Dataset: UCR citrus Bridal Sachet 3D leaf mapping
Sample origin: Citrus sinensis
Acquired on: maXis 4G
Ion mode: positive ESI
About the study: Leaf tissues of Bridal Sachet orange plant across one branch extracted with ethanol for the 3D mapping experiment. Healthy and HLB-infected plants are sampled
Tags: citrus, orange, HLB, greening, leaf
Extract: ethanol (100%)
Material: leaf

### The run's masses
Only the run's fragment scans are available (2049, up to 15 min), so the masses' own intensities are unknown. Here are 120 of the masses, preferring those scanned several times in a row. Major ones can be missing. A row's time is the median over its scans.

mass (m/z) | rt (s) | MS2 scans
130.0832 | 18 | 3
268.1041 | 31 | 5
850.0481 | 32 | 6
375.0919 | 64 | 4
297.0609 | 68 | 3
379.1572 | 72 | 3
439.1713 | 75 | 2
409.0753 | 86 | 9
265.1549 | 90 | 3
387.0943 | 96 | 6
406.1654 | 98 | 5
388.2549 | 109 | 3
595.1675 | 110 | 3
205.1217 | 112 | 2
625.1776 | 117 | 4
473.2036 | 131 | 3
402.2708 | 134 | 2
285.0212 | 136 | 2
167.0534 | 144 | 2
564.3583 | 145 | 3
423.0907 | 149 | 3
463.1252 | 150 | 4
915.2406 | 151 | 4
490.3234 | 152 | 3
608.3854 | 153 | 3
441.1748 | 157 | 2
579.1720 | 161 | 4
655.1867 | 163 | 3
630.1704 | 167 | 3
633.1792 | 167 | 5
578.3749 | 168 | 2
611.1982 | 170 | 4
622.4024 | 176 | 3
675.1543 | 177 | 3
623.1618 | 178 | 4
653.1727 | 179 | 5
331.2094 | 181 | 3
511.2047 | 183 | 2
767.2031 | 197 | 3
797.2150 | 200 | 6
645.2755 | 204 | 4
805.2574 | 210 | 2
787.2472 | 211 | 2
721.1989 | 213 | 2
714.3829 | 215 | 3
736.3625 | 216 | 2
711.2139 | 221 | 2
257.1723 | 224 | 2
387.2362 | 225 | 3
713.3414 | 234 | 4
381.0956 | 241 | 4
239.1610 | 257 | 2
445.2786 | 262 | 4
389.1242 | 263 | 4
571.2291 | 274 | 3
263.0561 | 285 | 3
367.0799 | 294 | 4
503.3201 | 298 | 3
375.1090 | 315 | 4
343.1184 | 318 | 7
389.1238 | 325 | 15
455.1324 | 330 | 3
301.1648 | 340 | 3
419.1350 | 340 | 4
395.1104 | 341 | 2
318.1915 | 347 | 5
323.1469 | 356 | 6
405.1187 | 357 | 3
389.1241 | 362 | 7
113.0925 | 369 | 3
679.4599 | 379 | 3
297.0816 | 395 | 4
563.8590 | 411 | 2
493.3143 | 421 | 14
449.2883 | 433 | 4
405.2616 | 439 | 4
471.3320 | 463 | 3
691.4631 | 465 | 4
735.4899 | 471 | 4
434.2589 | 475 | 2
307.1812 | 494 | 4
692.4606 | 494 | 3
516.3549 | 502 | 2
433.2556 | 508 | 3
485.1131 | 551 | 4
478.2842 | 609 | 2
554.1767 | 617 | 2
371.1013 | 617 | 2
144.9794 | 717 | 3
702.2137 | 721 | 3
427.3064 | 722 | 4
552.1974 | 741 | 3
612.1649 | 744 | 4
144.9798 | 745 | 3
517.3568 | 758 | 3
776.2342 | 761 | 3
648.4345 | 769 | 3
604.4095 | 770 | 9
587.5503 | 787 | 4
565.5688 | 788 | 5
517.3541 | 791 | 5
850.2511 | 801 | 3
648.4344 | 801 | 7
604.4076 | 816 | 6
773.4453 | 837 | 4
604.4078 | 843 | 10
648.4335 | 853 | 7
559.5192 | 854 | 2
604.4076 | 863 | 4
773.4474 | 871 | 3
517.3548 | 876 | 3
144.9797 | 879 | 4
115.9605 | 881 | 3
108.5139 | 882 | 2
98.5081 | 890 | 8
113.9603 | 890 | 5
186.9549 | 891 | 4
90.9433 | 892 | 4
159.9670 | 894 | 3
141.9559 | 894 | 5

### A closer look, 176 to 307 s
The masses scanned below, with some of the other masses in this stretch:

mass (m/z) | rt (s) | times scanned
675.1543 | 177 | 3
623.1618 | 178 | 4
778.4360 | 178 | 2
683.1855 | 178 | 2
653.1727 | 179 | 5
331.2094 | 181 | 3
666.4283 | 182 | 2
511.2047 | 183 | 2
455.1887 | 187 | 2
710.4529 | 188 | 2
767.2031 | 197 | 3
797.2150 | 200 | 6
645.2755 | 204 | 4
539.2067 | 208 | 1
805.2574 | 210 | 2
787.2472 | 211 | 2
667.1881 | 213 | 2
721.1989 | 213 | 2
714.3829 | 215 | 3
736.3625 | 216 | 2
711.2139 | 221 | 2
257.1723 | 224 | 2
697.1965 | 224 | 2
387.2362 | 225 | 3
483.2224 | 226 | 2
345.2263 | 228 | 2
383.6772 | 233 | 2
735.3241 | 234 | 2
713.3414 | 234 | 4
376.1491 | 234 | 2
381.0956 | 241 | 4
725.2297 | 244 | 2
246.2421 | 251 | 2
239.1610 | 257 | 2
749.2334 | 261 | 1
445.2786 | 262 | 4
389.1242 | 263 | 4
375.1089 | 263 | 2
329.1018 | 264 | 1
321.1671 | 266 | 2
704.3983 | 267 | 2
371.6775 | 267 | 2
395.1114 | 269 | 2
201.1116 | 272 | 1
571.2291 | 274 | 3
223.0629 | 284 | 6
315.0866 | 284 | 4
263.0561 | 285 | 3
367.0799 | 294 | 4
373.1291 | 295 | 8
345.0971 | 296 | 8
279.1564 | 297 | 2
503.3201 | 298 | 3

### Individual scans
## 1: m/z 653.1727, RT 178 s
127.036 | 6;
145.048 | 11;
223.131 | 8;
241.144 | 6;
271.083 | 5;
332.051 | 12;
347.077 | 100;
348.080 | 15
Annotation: Ion formula C29H33O17+; adduct and structure open. Confidence 1.00.
Peak assignments:
  145.048 = C6H9O4+
  223.131 = C13H19O3+
  241.144 = C13H21O4+

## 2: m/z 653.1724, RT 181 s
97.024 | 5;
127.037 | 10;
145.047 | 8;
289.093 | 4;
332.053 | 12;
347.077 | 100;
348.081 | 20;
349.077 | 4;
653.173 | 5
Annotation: Level 3: related to the [M+H]+ ion of Spinacetin 3-gentiobioside, COc1cc(-c2oc3cc(O)c(OC)c(O)c3c(=O)c2OC2OC(COC3OC(CO)C(O)C(O)C3O)C(O)C(O)C2O)ccc1O, with -H2O (-18.0106 Da). 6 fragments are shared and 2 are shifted. Ion formula C29H33O17+. Treat the relationship as a lead only.
Peak assignments:
  347.077 = C17H15O8+
  653.173 = C29H33O17+ precursor

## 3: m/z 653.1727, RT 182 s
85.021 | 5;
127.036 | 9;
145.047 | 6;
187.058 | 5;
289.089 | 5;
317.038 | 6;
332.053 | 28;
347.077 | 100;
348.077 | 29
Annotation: Likely formula C29H32O17 ([M+H]+, ion C29H33O17+). Confidence 0.93.
Peak assignments:
  187.058 = C8H11O5+
  289.089 = C12H17O8+
Ranked candidates for C29H32O17 [M+H]+:
  COc1cc(-c2oc3c(OC)c(O)cc(O)c3c(=O)c2OC2OC(COC(=O)CC(C)(O)CC(=O)O)C(O)C(O)C2O)ccc1O, p=0.29
  COc1cc(-c2oc3cc(O)c(OC)c(O)c3c(=O)c2OC2OC(COC(=O)CC(C)(O)CC(=O)O)C(O)C(O)C2O)ccc1O (in silico), p=0.07
  something else, p=0.64

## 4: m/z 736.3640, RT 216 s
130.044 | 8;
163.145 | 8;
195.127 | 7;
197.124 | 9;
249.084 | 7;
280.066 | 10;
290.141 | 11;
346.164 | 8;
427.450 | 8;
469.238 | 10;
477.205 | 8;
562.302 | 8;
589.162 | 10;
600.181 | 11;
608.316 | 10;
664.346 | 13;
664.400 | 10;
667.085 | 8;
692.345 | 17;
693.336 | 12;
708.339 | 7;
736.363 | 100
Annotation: Likely formula C35H51N7O9 ([M+Na]+, ion C35H51N7NaO9+). Confidence 0.91. Likely class: Carboxylic acids and derivatives. Another ion of the same compound would help confirm this.

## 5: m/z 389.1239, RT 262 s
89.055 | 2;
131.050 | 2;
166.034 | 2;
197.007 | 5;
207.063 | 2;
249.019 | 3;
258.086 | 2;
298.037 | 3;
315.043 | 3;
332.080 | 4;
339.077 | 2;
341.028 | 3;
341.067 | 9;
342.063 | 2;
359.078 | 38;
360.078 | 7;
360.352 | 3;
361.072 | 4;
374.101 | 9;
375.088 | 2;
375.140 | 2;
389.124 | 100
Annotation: Likely formula C20H20O8 ([M+H]+, ion C20H21O8+). Confidence 0.96. Likely class: Flavonoids.
Peak assignments:
  131.050 = C9H7O+
  197.007 = C8H5O6+
  207.063 = C11H11O4+
  341.067 = C18H13O7+
  359.078 = C18H15O8+
  389.124 = C20H21O8+ precursor
Ranked candidates for C20H20O8 [M+H]+:
  5-Demethylnobiletin, COc1ccc(-c2cc(=O)c3c(O)c(OC)c(OC)c(OC)c3o2)cc1OC, p=0.07
  UNII-8YB4C23QVN, COc1ccc(-c2cc(=O)c3c(OC)c(OC)c(O)c(OC)c3o2)cc1OC, p=0.03
  something else, p=0.90

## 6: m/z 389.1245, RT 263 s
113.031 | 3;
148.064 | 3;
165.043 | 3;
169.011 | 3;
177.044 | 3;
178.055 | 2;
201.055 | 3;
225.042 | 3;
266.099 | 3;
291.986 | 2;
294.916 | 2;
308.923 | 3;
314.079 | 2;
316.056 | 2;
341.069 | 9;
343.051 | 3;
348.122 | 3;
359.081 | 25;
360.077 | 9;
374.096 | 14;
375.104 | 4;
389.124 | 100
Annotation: Best ion formula, uncertain: C20H21O8+.

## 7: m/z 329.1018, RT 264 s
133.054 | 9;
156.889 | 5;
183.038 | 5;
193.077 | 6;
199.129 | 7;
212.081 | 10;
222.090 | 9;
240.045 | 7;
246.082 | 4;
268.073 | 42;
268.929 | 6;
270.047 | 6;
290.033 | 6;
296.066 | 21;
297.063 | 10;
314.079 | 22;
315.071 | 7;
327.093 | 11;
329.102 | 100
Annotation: Likely formula C18H16O6 ([M+H]+, ion C18H17O6+). Confidence 0.85.
Ranked candidates for C18H16O6 [M+H]+:
  Alnustin, COc1cc2oc(-c3ccccc3)c(OC)c(=O)c2c(O)c1OC, p=0.11
  COc1cc(OC)c2c(=O)c(O)c(-c3ccccc3)oc2c1OC, p=0.06
  COc1cc(-c2cc(=O)c3c(O)c(O)c(OC)cc3o2)ccc1C, p=0.05
  COc1cc(-c2cc(=O)oc3cc(O)ccc23)cc(OC)c1OC, p=0.04
  4-(4-hydroxyphenyl)-5,6,7-trimethoxychromen-2-one, COc1cc2oc(=O)cc(-c3ccc(O)cc3)c2c(OC)c1OC, p=0.04
  something else, p=0.70

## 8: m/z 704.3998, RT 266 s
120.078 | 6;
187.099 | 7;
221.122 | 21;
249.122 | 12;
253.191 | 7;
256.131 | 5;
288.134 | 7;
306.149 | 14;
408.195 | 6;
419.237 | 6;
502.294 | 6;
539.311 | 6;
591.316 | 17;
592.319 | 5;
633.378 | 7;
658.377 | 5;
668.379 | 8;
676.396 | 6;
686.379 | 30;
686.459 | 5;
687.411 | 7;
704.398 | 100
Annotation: Likely formula C34H53N7O9 ([M+H]+, ion C34H54N7O9+). Confidence 0.83. Likely class: Carboxylic acids and derivatives. A better scan would help confirm this.
Peak assignments:
  249.122 = C13H17N2O3+
  253.191 = C14H25N2O2+
  288.134 = C15H18N3O3+
  668.379 = C34H50N7O7+
  676.396 = C33H54N7O8+
  686.379 = C34H52N7O8+
  704.398 = C34H54N7O9+ precursor

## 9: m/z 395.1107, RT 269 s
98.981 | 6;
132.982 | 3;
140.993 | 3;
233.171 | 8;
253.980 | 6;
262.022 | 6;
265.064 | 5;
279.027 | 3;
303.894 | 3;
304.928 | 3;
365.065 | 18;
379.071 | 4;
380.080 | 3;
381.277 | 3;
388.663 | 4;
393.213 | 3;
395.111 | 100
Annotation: Best ion formula, uncertain: C20H20NaO7+. A better scan would help confirm this.

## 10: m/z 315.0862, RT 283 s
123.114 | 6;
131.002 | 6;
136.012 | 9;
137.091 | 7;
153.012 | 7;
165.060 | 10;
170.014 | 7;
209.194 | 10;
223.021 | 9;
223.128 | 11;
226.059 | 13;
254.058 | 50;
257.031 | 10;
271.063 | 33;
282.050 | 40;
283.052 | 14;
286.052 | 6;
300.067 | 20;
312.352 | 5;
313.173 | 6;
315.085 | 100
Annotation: Likely formula C17H14O6 ([M+H]+, ion C17H15O6+).

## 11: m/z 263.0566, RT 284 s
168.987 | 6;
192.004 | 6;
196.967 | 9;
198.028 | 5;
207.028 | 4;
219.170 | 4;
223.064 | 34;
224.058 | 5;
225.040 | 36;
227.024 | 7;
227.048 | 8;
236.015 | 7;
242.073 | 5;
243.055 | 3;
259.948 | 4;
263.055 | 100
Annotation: Likely siloxane background ion. Confidence 0.95.

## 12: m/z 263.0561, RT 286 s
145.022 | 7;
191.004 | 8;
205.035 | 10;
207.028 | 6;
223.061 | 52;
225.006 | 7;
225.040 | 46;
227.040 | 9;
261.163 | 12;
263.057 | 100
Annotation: Likely siloxane background ion. Confidence 0.95.

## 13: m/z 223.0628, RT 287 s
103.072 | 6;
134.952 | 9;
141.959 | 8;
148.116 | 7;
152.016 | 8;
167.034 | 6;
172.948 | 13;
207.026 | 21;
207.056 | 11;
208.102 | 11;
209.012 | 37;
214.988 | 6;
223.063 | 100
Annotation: Likely siloxane background ion. A better scan would help confirm this. Confidence 0.93.

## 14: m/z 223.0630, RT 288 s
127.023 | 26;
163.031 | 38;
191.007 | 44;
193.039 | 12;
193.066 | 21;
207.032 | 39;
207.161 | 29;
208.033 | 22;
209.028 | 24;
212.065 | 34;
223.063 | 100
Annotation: Likely siloxane background ion. A better scan would help confirm this. Confidence 0.93.

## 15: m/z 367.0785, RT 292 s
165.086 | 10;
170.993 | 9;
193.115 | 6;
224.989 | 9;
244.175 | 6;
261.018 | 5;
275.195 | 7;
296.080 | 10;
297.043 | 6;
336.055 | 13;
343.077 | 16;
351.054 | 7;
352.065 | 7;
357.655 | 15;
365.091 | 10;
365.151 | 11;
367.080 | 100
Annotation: Best ion formula, uncertain: C18H16NaO7+. A better scan would help confirm this.

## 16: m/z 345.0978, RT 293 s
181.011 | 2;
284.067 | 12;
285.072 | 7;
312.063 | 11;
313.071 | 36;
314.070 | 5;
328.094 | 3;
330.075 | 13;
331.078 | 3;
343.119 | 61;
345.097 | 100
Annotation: Ion formula C18H17O7+; adduct and structure open. Confidence 1.00. Likely class: Flavonoids.
Peak assignments:
  181.011 = C8H5O5+
  285.072 = C16H13O5+
  313.071 = C17H13O6+
  345.097 = C18H17O7+ precursor

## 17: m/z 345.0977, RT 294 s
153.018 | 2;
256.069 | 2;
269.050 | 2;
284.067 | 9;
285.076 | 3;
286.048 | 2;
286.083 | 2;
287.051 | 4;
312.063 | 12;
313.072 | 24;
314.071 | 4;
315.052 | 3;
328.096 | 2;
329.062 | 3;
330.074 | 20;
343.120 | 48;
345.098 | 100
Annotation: Ion formula C18H17O7+; adduct and structure open. Confidence 1.00. Likely class: Flavonoids.
Peak assignments:
  153.018 = C7H5O4+
  285.076 = C16H13O5+
  287.051 = C15H11O6+
  313.072 = C17H13O6+
  329.062 = C17H13O7+
  345.098 = C18H17O7+ precursor

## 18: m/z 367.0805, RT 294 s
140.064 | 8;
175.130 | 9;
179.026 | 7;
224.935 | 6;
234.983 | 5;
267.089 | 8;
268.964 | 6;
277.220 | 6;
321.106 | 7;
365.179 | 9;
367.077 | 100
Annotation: Best ion formula, uncertain: C18H16NaO7+. A better scan would help confirm this.

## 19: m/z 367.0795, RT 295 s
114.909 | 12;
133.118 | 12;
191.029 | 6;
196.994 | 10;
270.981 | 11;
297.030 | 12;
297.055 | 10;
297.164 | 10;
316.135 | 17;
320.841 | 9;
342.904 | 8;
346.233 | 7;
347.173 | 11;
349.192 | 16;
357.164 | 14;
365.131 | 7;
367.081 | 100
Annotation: Best ion formula, uncertain: C18H16NaO7+. A better scan would help confirm this. Some main peaks are unassigned, so the spectrum may be mixed.

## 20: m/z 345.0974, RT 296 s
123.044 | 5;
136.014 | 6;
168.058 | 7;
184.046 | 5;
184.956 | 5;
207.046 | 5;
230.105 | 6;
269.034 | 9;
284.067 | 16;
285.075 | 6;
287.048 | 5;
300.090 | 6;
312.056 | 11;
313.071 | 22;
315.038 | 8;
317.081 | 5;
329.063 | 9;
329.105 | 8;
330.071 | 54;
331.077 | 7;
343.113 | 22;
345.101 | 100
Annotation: Precursor loses CH4O to 313.071, C2H4O2 to 285.075. Formula: undetermined. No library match.

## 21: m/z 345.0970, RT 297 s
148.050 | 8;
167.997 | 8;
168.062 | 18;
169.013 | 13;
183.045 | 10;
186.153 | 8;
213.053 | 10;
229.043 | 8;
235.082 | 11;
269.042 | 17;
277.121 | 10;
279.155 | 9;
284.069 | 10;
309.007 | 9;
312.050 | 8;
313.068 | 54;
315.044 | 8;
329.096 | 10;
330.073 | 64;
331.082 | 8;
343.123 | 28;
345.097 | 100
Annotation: Likely formula C18H16O7 ([M+H]+, ion C18H17O7+). Confidence 0.86.
Peak assignments:
  169.013 = C7H5O5+
  183.045 = C12H7O2+
  213.053 = C13H9O3+
  269.042 = C15H9O5+
  313.068 = C17H13O6+
  331.082 = C17H15O7+
  345.097 = C18H17O7+ precursor
Ranked candidates:
  Hirsutidin, COc1cc(O)c2cc(O)c(-c3cc(OC)c(O)c(OC)c3)[o+]c2c1 as [M]+, p=0.10
  COc1cc(-c2oc3cc(O)c(C)c(OC)c3c(=O)c2O)ccc1O as [M+H]+, p=0.04
  something else, p=0.86

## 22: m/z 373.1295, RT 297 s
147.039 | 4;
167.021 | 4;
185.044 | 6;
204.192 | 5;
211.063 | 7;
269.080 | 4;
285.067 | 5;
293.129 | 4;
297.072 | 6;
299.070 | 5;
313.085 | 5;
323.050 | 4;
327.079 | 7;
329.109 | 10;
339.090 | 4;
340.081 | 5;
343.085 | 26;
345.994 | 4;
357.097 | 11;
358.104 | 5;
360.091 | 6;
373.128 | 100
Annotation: Best ion formula, uncertain: C20H21O7+. A better scan would help confirm this.

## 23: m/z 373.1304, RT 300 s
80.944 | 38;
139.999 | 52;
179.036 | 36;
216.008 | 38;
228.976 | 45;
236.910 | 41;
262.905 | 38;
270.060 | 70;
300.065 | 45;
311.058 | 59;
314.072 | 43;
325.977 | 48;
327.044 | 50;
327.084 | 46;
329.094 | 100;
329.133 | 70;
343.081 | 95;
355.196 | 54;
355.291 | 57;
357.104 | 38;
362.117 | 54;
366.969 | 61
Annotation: Ion formula C20H21O7+; adduct and structure open. A better scan would help confirm this. Some main peaks are unassigned, so the spectrum may be mixed.

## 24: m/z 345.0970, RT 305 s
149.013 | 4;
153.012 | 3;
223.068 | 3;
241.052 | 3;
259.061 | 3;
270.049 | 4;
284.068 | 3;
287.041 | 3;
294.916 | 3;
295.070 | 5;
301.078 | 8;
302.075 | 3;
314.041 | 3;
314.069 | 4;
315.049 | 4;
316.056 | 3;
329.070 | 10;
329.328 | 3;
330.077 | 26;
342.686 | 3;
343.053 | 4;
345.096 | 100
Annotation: Likely formula C18H16O7 ([M+H]+, ion C18H17O7+).

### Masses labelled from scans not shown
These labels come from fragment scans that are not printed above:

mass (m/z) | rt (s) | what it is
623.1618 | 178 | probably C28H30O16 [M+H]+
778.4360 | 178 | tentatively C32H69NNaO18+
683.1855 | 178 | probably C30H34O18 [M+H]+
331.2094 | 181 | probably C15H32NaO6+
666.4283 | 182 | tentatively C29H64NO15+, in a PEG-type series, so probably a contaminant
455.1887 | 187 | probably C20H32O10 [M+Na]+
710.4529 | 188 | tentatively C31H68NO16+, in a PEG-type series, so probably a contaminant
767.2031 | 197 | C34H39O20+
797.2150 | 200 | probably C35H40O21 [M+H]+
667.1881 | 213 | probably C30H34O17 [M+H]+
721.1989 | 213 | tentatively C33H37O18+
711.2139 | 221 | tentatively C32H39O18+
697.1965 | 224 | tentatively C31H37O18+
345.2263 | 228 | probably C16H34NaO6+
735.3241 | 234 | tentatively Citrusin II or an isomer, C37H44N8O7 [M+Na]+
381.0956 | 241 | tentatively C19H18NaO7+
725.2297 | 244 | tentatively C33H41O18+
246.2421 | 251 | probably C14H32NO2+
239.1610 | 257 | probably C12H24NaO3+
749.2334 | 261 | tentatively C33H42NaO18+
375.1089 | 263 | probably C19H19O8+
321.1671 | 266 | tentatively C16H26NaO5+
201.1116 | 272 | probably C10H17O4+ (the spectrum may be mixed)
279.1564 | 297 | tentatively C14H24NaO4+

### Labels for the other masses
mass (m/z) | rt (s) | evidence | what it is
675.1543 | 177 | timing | probably [M+Na]+ of the molecule that gives 653.1727 (C29H32O17)
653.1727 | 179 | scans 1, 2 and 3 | probably C29H32O17 [M+H]+
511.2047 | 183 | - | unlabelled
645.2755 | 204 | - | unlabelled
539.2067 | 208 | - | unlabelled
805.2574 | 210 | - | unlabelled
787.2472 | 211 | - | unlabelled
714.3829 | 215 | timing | probably [M+H]+ of the molecule that gives 736.3625 (C35H51N7O9)
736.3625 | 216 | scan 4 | probably C35H51N7O9 [M+Na]+
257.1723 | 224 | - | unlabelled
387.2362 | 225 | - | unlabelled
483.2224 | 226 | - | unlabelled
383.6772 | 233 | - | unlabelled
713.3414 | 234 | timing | probably [M+H]+ of the molecule that gives 735.3241 (tentatively Citrusin II or an isomer)
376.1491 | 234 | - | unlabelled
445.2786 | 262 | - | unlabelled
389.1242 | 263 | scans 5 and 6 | probably C20H20O8 [M+H]+
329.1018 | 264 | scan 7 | probably C18H16O6 [M+H]+
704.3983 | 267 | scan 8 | probably C34H53N7O9 [M+H]+
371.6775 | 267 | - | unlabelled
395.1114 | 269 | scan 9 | tentatively C20H20NaO7+
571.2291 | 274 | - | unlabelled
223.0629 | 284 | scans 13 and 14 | probably a siloxane background ion
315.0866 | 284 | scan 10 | probably C17H14O6 [M+H]+
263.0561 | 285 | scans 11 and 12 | probably a siloxane background ion
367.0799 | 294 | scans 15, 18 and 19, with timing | probably [M+Na]+ of the molecule that gives 345.0971 (C18H16O7)
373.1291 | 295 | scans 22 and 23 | tentatively C20H21O7+
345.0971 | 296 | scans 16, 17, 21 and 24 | probably C18H16O7 [M+H]+
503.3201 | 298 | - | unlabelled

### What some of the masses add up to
- At 179 s, 2 masses probably come from one molecule, C29H32O17: 653.1727 [M+H]+ and 675.1543 [M+Na]+.
- At 216 s, 2 masses probably come from one molecule, C35H51N7O9: 736.3625 [M+Na]+ and 714.3829 [M+H]+.
- At 234 s, 2 masses probably come from one molecule, tentatively Citrusin II or an isomer (C37H44N8O7): 735.3241 [M+Na]+ and 713.3414 [M+H]+.
- At 296 s, 2 masses probably come from one molecule, C18H16O7: 345.0971 [M+H]+ and 367.0799 [M+Na]+.